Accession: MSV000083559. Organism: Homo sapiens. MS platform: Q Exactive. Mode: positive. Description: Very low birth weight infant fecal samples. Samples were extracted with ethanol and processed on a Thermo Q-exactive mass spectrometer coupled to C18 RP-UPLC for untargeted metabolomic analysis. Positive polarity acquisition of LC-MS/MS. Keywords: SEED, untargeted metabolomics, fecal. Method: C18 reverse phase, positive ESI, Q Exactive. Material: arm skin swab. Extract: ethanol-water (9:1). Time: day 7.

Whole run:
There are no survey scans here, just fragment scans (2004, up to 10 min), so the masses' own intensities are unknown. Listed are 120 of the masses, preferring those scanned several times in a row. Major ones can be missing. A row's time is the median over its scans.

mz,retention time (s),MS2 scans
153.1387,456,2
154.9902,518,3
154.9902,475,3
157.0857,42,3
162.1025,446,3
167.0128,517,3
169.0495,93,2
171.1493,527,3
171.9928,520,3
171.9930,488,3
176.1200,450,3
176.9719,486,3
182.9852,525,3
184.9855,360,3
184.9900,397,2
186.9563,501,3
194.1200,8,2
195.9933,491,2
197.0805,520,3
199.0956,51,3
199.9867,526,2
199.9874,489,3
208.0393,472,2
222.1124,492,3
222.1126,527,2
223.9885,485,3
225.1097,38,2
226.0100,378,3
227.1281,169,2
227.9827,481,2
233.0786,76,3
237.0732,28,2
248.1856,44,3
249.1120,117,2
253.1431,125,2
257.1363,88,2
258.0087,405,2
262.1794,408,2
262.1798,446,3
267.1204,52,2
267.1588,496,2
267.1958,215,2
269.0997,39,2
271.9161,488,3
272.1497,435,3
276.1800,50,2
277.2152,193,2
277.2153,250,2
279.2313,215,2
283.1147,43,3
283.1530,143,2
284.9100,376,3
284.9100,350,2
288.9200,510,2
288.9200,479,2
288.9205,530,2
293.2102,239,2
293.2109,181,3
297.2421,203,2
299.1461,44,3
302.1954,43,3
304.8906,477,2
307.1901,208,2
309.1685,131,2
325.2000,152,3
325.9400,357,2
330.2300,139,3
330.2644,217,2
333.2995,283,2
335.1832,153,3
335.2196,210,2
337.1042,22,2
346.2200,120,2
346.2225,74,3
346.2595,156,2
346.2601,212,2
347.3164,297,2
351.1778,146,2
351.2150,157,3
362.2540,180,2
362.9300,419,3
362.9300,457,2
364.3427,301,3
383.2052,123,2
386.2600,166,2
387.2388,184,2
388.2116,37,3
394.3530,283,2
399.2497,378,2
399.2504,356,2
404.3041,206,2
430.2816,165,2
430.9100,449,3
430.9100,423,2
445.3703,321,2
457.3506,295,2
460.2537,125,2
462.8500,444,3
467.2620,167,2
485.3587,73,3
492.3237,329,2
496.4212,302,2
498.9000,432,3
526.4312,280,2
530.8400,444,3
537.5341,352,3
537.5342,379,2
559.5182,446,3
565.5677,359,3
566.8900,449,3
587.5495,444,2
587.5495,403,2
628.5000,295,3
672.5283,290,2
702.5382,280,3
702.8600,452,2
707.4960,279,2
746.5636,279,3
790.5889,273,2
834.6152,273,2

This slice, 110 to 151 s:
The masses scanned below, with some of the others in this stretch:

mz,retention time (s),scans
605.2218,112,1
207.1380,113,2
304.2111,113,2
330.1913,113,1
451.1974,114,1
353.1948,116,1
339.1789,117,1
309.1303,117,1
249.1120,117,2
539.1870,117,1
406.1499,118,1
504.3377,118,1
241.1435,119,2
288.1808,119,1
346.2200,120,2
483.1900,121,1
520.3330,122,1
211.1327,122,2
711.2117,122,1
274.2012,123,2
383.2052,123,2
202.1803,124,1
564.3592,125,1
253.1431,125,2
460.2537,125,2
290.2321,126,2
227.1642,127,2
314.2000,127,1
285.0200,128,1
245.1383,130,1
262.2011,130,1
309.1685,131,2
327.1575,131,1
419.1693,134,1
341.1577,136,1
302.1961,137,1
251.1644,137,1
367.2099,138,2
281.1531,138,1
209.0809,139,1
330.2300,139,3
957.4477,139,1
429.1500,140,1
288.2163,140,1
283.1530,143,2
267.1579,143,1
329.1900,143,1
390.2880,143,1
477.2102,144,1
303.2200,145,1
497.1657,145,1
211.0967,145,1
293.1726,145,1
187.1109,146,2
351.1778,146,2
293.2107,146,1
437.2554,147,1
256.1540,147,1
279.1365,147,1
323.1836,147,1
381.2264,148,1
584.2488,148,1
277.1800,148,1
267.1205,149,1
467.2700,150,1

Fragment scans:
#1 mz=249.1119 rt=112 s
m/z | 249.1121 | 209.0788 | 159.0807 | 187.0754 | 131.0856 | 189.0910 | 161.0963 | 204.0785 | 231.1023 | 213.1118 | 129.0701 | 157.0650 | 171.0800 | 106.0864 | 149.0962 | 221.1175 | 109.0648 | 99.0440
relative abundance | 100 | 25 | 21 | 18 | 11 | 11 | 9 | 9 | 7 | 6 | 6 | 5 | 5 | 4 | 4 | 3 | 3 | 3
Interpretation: Ion C14H17O4+, likely [M+H]+ of C14H16O4; structure open. Estimated probability 0.71.
Fragment ions: m/z 99.0440 C5H7O2+ | m/z 109.0648 C7H9O+ | m/z 129.0701 C10H9+ | m/z 131.0856 C10H11+ | m/z 149.0962 C10H13O+ | m/z 157.0650 C11H9O+ | m/z 159.0807 C11H11O+ | m/z 161.0963 C11H13O+ | m/z 171.0800 C12H11O+ | m/z 187.0754 C12H11O2+ | m/z 189.0910 C12H13O2+ | m/z 204.0785 C12H12O3+• | m/z 221.1175 C13H17O3+ | m/z 231.1023 C14H15O3+ | m/z 249.1121 C14H17O4+ precursor

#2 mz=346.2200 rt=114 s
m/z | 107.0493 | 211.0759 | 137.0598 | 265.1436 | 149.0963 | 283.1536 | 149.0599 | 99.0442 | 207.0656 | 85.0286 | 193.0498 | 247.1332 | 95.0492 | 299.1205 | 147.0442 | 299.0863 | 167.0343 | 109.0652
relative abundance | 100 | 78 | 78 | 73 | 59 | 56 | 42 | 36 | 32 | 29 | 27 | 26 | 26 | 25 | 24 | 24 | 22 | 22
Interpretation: Ion C17H32NO6+, likely [M+NH4]+ of C17H28O6; structure open. A better scan would help confirm this. Estimated probability 0.74.
Fragment ions: m/z 85.0286 C4H5O2+ | m/z 95.0492 C6H7O+ | m/z 99.0442 C5H7O2+ | m/z 107.0493 C7H7O+ | m/z 109.0652 C7H9O+ | m/z 137.0598 C8H9O2+ | m/z 147.0442 C9H7O2+ | m/z 149.0599 C9H9O2+ | m/z 149.0963 C10H13O+ | m/z 167.0343 C8H7O4+ | m/z 247.1332 C15H19O3+ | m/z 265.1436 C15H21O4+ | m/z 283.1536 C15H23O5+

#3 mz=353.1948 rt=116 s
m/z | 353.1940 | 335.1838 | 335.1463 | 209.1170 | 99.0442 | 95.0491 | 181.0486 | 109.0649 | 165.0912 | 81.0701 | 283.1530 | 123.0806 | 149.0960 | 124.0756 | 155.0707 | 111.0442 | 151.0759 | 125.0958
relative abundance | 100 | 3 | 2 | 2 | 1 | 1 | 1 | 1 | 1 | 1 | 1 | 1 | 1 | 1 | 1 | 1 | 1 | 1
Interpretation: Best ion formula, uncertain: C17H30NaO6+. A better scan would help confirm this. Estimated probability 0.79.
Fragment ions: m/z 81.0701 C6H9+ | m/z 95.0491 C6H7O+ | m/z 99.0442 C5H7O2+ | m/z 109.0649 C7H9O+ | m/z 111.0442 C6H7O2+ | m/z 123.0806 C8H11O+ | m/z 125.0958 C8H13O+ | m/z 149.0960 C10H13O+ | m/z 151.0759 C9H11O2+ | m/z 155.0707 C8H11O3+ | m/z 165.0912 C10H13O2+ | m/z 181.0486 C9H9O4+ | m/z 209.1170 C12H17O3+ | m/z 335.1838 C17H28NaO5+ | m/z 353.1940 C17H30NaO6+ precursor

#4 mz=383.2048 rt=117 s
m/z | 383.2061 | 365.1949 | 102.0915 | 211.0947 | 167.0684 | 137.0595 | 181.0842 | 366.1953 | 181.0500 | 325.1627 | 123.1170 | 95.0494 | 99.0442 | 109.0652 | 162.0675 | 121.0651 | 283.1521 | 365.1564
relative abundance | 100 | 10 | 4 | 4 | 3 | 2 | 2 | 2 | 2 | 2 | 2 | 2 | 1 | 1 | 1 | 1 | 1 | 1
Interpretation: Ion C18H32NaO7+, likely [M+Na]+ of C18H32O7; structure open. A better scan would help confirm this. Estimated probability 0.71.
Fragment ions: m/z 95.0494 C6H7O+ | m/z 99.0442 C5H7O2+ | m/z 109.0652 C7H9O+ | m/z 121.0651 C8H9O+ | m/z 123.1170 C9H15+ | m/z 137.0595 C8H9O2+ | m/z 162.0675 C10H10O2+• | m/z 167.0684 C7H12NaO3+ | m/z 181.0500 C9H9O4+ | m/z 181.0842 C8H14NaO3+ | m/z 211.0947 C9H16NaO4+ | m/z 283.1521 C13H24NaO5+ | m/z 365.1949 C18H30NaO6+ | m/z 383.2061 C18H32NaO7+ precursor

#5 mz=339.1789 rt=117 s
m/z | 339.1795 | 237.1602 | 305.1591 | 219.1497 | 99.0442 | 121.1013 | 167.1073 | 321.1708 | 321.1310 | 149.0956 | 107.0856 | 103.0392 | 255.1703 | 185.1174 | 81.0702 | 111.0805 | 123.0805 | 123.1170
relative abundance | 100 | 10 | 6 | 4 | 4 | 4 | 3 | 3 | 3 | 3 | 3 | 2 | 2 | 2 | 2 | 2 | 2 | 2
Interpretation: Best ion formula, uncertain: C18H27O6+. A better scan would help confirm this. Estimated probability 0.81.
Fragment ions: m/z 81.0702 C6H9+ | m/z 99.0442 C5H7O2+ | m/z 103.0392 C4H7O3+ | m/z 107.0856 C8H11+ | m/z 111.0805 C7H11O+ | m/z 123.0805 C8H11O+ | m/z 123.1170 C9H15+ | m/z 149.0956 C10H13O+ | m/z 167.1073 C10H15O2+ | m/z 185.1174 C10H17O3+ | m/z 321.1708 C18H25O5+ | m/z 339.1795 C18H27O6+ precursor

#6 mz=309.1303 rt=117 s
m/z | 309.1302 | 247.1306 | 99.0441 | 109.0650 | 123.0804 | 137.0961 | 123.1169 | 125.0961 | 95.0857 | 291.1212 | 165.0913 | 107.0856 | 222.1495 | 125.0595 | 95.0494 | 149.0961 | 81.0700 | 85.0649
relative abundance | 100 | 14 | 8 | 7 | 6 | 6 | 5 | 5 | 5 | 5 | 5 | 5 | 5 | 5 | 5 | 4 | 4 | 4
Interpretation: Ion C14H22NaO6+, likely [M+Na]+ of C14H22O6; structure open. Estimated probability 0.87.
Fragment ions: m/z 81.0700 C6H9+ | m/z 85.0649 C5H9O+ | m/z 95.0494 C6H7O+ | m/z 95.0857 C7H11+ | m/z 99.0441 C5H7O2+ | m/z 107.0856 C8H11+ | m/z 109.0650 C7H9O+ | m/z 123.0804 C8H11O+ | m/z 123.1169 C9H15+ | m/z 125.0595 C7H9O2+ | m/z 125.0961 C8H13O+ | m/z 137.0961 C9H13O+ | m/z 149.0961 C10H13O+ | m/z 165.0913 C10H13O2+ | m/z 247.1306 C13H20NaO3+ | m/z 291.1212 C14H20NaO5+ | m/z 309.1302 C14H22NaO6+ precursor

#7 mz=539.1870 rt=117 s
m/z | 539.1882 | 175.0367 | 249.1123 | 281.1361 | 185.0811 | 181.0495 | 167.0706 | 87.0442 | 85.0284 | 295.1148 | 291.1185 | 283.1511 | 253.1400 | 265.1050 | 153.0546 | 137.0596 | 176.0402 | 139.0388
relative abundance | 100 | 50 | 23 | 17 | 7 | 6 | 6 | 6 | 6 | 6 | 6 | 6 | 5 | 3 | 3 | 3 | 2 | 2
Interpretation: Ion C27H32NaO10+, likely [M+Na]+ of C27H32O10; structure open. Another ion of the same compound would help confirm this. Estimated probability 0.74.
Fragment ions: m/z 85.0284 C4H5O2+ | m/z 87.0442 C4H7O2+ | m/z 137.0596 C8H9O2+ | m/z 139.0388 C7H7O3+ | m/z 153.0546 C8H9O3+ | m/z 167.0706 C9H11O3+ | m/z 175.0367 C8H8NaO3+ | m/z 181.0495 C9H9O4+ | m/z 185.0811 C9H13O4+ | m/z 249.1123 C14H17O4+ | m/z 253.1400 C12H22NaO4+ | m/z 265.1050 C12H18NaO5+ | m/z 281.1361 C13H22NaO5+ | m/z 283.1511 C13H24NaO5+ | m/z 295.1148 C13H20NaO6+ | m/z 539.1882 C27H32NaO10+ precursor

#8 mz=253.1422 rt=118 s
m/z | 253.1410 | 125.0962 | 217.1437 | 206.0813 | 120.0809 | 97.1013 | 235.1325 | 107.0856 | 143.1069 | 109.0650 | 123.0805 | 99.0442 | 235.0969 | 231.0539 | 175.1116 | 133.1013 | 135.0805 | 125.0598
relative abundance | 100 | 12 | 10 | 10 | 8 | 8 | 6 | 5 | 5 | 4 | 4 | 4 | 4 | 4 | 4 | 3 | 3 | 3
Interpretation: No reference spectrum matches. Formula: undetermined. Mass differences fit H2O to 235.1325, C6H10O4 to 107.0856. Low-mass fragments fit 133.1013 C10H13+, 120.0809 C8H10N+, 107.0856 C8H11+, 97.1013 C7H13+. Often a marker: 120.0809 (phenylalanine immonium); isomers are possible.

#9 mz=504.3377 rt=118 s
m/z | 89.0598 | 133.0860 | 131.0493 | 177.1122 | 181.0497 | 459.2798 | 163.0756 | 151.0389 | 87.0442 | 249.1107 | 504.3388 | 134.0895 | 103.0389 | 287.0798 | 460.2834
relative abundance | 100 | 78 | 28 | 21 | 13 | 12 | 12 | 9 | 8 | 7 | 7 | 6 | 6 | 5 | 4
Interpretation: [M+NH4]+ of C22H46O11; best candidate, uncertain: CCOCCOCCOCCOCCOCCOCCOCCOCCOCCOCCO. Estimated probability 0.60. Class: Organooxygen compounds.
Ranked candidates for C22H46O11 [M+NH4]+: CCOCCOCCOCCOCCOCCOCCOCCOCCOCCOCCO, p=60% | OCCOCCOCCOCCOCCCCOCCOCCOCCOCCOCCO, p=3% | none of these, p=37%
Fragment ions: m/z 87.0442 C4H7O2+ | m/z 89.0598 C4H9O2+ | m/z 103.0389 C4H7O3+ | m/z 131.0493 C9H7O+ | m/z 133.0860 C6H13O3+ | m/z 151.0389 C8H7O3+ | m/z 163.0756 C10H11O2+ | m/z 177.1122 C8H17O4+ | m/z 181.0497 C9H9O4+ | m/z 249.1107 C14H17O4+ | m/z 459.2798 C20H43O11+ | m/z 504.3388 C22H50NO11+ precursor

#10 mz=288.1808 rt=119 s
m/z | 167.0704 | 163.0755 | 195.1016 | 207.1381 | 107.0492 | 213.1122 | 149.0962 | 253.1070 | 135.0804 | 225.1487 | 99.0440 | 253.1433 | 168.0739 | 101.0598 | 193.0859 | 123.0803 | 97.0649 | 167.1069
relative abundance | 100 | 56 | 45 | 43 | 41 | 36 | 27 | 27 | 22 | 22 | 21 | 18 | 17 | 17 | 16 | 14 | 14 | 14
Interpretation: Ion C14H26NO5+, likely [M+NH4]+ of C14H22O5; structure open. Estimated probability 0.97.
Fragment ions: m/z 97.0649 C6H9O+ | m/z 99.0440 C5H7O2+ | m/z 101.0598 C5H9O2+ | m/z 107.0492 C7H7O+ | m/z 123.0803 C8H11O+ | m/z 135.0804 C9H11O+ | m/z 149.0962 C10H13O+ | m/z 167.1069 C10H15O2+ | m/z 193.0859 C11H13O3+ | m/z 195.1016 C11H15O3+ | m/z 207.1381 C13H19O2+ | m/z 213.1122 C11H17O4+ | m/z 225.1487 C13H21O3+ | m/z 253.1433 C14H21O4+

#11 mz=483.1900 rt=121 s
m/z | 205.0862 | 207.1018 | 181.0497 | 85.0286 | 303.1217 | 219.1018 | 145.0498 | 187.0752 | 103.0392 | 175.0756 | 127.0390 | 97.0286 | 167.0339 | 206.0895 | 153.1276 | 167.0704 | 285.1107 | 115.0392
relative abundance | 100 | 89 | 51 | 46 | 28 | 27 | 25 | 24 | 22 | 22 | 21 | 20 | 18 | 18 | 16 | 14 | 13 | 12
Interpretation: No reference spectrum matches. Formula: undetermined. Low-mass fragments fit 115.0392 C5H7O3+, 103.0392 C4H7O3+, 85.0286 C4H5O2+.

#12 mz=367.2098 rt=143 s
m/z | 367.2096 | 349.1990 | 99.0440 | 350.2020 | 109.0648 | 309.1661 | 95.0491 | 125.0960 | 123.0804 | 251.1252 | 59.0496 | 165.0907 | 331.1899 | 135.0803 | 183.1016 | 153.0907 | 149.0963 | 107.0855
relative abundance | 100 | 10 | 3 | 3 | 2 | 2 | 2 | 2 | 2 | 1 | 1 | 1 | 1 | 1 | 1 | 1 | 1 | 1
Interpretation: Best ion formula, uncertain: C18H32NaO6+. Estimated probability 0.77.
Fragment ions: m/z 59.0496 C3H7O+ | m/z 95.0491 C6H7O+ | m/z 99.0440 C5H7O2+ | m/z 107.0855 C8H11+ | m/z 109.0648 C7H9O+ | m/z 123.0804 C8H11O+ | m/z 125.0960 C8H13O+ | m/z 135.0803 C9H11O+ | m/z 149.0963 C10H13O+ | m/z 153.0907 C9H13O2+ | m/z 165.0907 C10H13O2+ | m/z 183.1016 C10H15O3+ | m/z 251.1252 C12H20NaO4+ | m/z 309.1661 C15H26NaO5+ | m/z 349.1990 C18H30NaO5+ | m/z 367.2096 C18H32NaO6+ precursor

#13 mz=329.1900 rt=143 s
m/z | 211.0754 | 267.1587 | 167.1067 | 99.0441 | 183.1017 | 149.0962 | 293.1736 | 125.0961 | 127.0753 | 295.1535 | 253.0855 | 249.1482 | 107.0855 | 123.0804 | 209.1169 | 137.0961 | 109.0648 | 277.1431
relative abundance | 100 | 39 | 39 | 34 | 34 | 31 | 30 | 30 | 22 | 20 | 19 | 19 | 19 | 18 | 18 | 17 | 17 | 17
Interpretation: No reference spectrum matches. Formula: undetermined. Low-mass fragments fit 107.0855 C8H11+.

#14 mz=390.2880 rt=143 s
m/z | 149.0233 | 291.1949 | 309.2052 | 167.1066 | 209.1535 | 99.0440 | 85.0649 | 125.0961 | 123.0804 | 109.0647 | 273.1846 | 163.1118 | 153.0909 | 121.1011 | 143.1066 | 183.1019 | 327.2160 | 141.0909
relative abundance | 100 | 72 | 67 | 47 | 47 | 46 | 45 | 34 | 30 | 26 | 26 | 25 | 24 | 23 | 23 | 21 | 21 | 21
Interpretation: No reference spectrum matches. Formula: undetermined.

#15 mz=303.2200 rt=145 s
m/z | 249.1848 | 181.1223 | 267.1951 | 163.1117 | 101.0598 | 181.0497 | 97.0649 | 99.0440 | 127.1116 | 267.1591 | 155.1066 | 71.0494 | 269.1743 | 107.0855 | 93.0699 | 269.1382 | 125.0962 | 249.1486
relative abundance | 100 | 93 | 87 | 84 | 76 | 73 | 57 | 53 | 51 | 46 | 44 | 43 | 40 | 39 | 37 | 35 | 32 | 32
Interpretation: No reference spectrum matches. Formula: undetermined. Low-mass fragments fit 93.0699 C7H9+.

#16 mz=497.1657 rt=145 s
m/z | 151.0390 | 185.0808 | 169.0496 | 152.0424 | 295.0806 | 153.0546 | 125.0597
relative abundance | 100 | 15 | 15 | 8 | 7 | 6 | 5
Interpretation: Tentatively COc1cc(C(=O)OCC2OC(Oc3cc(OC)c(OC)c(OC)c3)C(O)C(O)C2O)ccc1O or a related isomer (C23H28O12, [M+H]+). Estimated probability 0.53. Class: Tannins.
Fragment ions: m/z 125.0597 C7H9O2+ | m/z 151.0390 C8H7O3+ | m/z 153.0546 C8H9O3+ | m/z 169.0496 C8H9O4+ | m/z 185.0808 C9H13O4+ | m/z 295.0806 C14H15O7+

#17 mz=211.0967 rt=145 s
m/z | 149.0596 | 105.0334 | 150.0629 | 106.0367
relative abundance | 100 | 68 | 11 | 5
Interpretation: Tentatively 2-(2-Hydroxyethoxy)ethyl benzoate, O=C(OCCOCCO)c1ccccc1 or a related isomer (C11H14O4, [M+H]+). Estimated probability 0.52.
Ranked candidates for C11H14O4 [M+H]+: 2-(2-Hydroxyethoxy)ethyl benzoate, O=C(OCCOCCO)c1ccccc1, p=44% | none of these, p=56%
Fragment ions: m/z 105.0334 C7H5O+ | m/z 149.0596 C9H9O2+

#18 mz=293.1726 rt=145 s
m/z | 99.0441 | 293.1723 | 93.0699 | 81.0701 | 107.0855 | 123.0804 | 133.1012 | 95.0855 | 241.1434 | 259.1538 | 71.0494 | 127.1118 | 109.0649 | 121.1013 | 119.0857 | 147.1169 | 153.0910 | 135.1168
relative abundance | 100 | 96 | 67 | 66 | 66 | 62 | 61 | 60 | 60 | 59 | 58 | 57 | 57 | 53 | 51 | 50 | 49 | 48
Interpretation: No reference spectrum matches. Candidate ion formulas, none certain: C17H25O4+ 0.25. Low-mass fragments fit 135.1168 C10H15+, 107.0855 C8H11+, 95.0855 C7H11+, 93.0699 C7H9+, 81.0701 C6H9+.

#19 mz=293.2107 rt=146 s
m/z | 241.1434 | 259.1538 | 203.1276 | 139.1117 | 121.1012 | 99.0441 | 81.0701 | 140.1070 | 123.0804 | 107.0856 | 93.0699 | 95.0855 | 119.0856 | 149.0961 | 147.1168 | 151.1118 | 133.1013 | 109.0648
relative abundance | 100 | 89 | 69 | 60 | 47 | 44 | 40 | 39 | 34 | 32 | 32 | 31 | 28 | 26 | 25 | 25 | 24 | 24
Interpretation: Composition C18H29O3+; not identified further. Estimated probability 1.00.
Fragment ions: m/z 81.0701 C6H9+ | m/z 93.0699 C7H9+ | m/z 95.0855 C7H11+ | m/z 99.0441 C5H7O2+ | m/z 107.0856 C8H11+ | m/z 109.0648 C7H9O+ | m/z 119.0856 C9H11+ | m/z 123.0804 C8H11O+ | m/z 133.1013 C10H13+ | m/z 139.1117 C9H15O+ | m/z 147.1168 C11H15+ | m/z 149.0961 C10H13O+ | m/z 151.1118 C10H15O+

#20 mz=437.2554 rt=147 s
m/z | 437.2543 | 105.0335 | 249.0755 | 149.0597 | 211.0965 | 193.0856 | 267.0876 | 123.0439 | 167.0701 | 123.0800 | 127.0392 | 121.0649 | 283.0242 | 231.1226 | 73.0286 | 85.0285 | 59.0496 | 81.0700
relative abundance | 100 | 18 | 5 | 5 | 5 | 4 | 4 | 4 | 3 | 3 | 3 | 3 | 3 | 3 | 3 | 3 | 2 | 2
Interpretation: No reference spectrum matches. Candidate ion formulas, none certain: C24H37O7+ 0.39; C25H33N4O3+ 0.16. Low-mass fragments fit 85.0285 C4H5O2+, 81.0700 C6H9+, 73.0286 C3H5O2+, 59.0496 C3H7O+.

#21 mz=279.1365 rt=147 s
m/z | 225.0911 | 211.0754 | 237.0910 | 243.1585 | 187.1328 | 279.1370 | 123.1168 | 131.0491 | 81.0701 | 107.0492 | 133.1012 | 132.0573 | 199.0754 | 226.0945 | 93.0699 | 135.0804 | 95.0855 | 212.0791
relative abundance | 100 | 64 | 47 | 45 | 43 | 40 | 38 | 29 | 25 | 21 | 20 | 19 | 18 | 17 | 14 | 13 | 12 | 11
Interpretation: Best ion formula, uncertain: C19H19O2+. A better scan would help confirm this. Estimated probability 0.88.
Fragment ions: m/z 81.0701 C6H9+ | m/z 93.0699 C7H9+ | m/z 95.0855 C7H11+ | m/z 107.0492 C7H7O+ | m/z 131.0491 C9H7O+ | m/z 132.0573 C9H8O+• | m/z 133.1012 C10H13+ | m/z 135.0804 C9H11O+ | m/z 199.0754 C13H11O2+ | m/z 211.0754 C14H11O2+ | m/z 225.0911 C15H13O2+ | m/z 237.0910 C16H13O2+ | m/z 279.1370 C19H19O2+ precursor

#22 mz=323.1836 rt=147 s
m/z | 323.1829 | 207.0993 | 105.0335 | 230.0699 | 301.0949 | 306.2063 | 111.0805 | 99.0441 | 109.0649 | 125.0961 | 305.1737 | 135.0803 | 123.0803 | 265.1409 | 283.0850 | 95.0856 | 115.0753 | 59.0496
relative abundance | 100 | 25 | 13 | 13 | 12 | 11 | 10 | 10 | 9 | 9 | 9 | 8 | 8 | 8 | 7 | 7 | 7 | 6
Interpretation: Composition C18H27O5+; not identified further. A better scan would help confirm this. Estimated probability 0.97.
Fragment ions: m/z 59.0496 C3H7O+ | m/z 95.0856 C7H11+ | m/z 99.0441 C5H7O2+ | m/z 105.0335 C7H5O+ | m/z 109.0649 C7H9O+ | m/z 111.0805 C7H11O+ | m/z 115.0753 C6H11O2+ | m/z 123.0803 C8H11O+ | m/z 125.0961 C8H13O+ | m/z 135.0803 C9H11O+ | m/z 305.1737 C18H25O4+ | m/z 323.1829 C18H27O5+ precursor

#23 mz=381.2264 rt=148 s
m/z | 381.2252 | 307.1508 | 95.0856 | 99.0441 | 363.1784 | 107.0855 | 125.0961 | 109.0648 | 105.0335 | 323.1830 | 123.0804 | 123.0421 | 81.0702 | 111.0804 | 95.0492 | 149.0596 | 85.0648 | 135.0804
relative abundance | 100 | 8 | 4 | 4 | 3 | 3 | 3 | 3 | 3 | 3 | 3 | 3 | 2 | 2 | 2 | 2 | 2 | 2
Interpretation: Best ion formula, uncertain: C21H33O6+. A better scan would help confirm this. Estimated probability 0.71.
Fragment ions: m/z 81.0702 C6H9+ | m/z 85.0648 C5H9O+ | m/z 95.0492 C6H7O+ | m/z 95.0856 C7H11+ | m/z 99.0441 C5H7O2+ | m/z 105.0335 C7H5O+ | m/z 107.0855 C8H11+ | m/z 109.0648 C7H9O+ | m/z 111.0804 C7H11O+ | m/z 123.0804 C8H11O+ | m/z 125.0961 C8H13O+ | m/z 135.0804 C9H11O+ | m/z 149.0596 C9H9O2+ | m/z 381.2252 C21H33O6+ precursor

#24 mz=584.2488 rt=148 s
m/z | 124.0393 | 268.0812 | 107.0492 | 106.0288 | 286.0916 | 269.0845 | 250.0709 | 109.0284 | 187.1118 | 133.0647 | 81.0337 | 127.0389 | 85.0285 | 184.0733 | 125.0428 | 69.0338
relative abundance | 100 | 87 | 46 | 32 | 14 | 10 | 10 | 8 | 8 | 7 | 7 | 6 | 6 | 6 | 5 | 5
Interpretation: Composition C31H38NO10+; not identified further. Estimated probability 0.98.
Fragment ions: m/z 69.0338 C4H5O+ | m/z 81.0337 C5H5O+ | m/z 85.0285 C4H5O2+ | m/z 106.0288 C6H4NO+ | m/z 107.0492 C7H7O+ | m/z 109.0284 C6H5O2+ | m/z 124.0393 C6H6NO2+ | m/z 127.0389 C6H7O3+ | m/z 133.0647 C9H9O+ | m/z 187.1118 C13H15O+ | m/z 250.0709 C12H12NO5+ | m/z 268.0812 C12H14NO6+ | m/z 286.0916 C12H16NO7+

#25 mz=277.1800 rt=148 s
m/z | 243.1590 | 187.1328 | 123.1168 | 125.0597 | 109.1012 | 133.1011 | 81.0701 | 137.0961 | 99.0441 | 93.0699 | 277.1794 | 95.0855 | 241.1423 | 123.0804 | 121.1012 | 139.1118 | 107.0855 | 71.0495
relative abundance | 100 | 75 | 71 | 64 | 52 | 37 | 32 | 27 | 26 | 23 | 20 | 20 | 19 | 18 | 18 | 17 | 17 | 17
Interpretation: Composition C17H25O3+; not identified further. Estimated probability 1.00.
Fragment ions: m/z 71.0495 C4H7O+ | m/z 81.0701 C6H9+ | m/z 93.0699 C7H9+ | m/z 95.0855 C7H11+ | m/z 99.0441 C5H7O2+ | m/z 107.0855 C8H11+ | m/z 109.1012 C8H13+ | m/z 123.0804 C8H11O+ | m/z 123.1168 C9H15+ | m/z 125.0597 C7H9O2+ | m/z 133.1011 C10H13+ | m/z 137.0961 C9H13O+ | m/z 139.1118 C9H15O+ | m/z 187.1328 C10H19O3+ | m/z 277.1794 C17H25O3+ precursor

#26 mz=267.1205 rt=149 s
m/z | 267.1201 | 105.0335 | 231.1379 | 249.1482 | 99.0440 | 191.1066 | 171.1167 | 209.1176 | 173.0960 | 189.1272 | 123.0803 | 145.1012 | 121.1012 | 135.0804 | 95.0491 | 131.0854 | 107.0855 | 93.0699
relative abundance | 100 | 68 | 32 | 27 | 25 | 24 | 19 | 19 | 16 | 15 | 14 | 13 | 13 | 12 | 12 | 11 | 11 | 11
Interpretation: Best ion formula, uncertain: C12H20NaO5+. Estimated probability 0.56.
Fragment ions: m/z 93.0699 C7H9+ | m/z 95.0491 C6H7O+ | m/z 99.0440 C5H7O2+ | m/z 105.0335 C7H5O+ | m/z 107.0855 C8H11+ | m/z 123.0803 C8H11O+ | m/z 131.0854 C10H11+ | m/z 135.0804 C9H11O+ | m/z 145.1012 C11H13+ | m/z 173.0960 C12H13O+ | m/z 191.1066 C12H15O2+ | m/z 209.1176 C12H17O3+ | m/z 267.1201 C12H20NaO5+ precursor

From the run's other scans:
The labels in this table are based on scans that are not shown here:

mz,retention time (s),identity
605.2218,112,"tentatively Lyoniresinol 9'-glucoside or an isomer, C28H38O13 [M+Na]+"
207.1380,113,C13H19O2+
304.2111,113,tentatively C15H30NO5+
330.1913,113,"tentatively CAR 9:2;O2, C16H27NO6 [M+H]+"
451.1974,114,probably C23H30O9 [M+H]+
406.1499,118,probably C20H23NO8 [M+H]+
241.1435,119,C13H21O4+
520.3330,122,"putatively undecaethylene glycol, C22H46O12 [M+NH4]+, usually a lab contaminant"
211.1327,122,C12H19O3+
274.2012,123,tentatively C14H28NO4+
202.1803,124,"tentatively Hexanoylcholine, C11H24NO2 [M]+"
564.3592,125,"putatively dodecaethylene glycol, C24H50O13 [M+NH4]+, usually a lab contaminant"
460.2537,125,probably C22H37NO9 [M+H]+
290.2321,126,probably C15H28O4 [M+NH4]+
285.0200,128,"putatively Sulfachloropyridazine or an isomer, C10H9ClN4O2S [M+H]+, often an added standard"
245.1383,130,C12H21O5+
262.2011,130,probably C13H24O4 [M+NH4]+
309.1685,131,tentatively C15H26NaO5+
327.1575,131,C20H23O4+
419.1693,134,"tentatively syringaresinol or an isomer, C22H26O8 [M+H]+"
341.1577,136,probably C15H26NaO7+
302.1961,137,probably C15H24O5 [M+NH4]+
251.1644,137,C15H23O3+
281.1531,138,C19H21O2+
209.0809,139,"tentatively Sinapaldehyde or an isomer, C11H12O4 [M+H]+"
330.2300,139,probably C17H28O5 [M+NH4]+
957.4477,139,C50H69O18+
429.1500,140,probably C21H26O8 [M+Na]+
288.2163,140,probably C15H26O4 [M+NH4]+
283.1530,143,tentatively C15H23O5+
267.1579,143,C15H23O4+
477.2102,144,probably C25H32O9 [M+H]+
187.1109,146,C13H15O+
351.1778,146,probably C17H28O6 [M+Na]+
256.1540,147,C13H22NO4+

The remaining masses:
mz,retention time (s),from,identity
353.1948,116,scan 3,tentatively C17H30NaO6+
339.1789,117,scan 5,tentatively C18H27O6+
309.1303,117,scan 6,probably C14H22O6 [M+Na]+
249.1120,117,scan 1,probably C14H16O4 [M+H]+
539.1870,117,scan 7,probably C27H32O10 [M+Na]+
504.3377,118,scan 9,"tentatively CCOCCOCCOCCOCCOCCOCCOCCOCCOCCOCCO, C22H46O11 [M+NH4]+, usually a lab contaminant"
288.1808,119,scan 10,probably C14H22O5 [M+NH4]+
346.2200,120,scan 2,probably C17H28O6 [M+NH4]+
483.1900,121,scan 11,unknown
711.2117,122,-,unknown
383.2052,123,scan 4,probably C18H32O7 [M+Na]+
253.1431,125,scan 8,unknown
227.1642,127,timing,probably [M+H-H2O]+ of the molecule that gives 262.2011 (C13H24O4)
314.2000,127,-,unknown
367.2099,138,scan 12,tentatively C18H32NaO6+
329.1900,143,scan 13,unknown
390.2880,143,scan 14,unknown
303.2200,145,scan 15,unknown
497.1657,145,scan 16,"tentatively COc1cc(C(=O)OCC2OC(Oc3cc(OC)c(OC)c(OC)c3)C(O)C(O)C2O)ccc1O or an isomer, C23H28O12 [M+H]+"
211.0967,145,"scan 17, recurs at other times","tentatively 2-(2-Hydroxyethoxy)ethyl benzoate or an isomer, C11H14O4 [M+H]+, usually a lab contaminant (perhaps background, or a peak's tail)"
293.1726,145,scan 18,unknown
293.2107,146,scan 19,C18H29O3+
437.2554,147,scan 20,unknown
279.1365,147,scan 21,tentatively C19H19O2+
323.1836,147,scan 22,probably C18H27O5+
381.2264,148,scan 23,tentatively C21H33O6+
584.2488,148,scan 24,C31H38NO10+
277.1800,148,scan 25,C17H25O3+
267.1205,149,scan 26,tentatively C12H20NaO5+
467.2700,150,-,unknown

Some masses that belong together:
- At 130 s, 2 masses probably come from one molecule, C13H24O4: 262.2011 [M+NH4]+ and 227.1642 [M+H-H2O]+.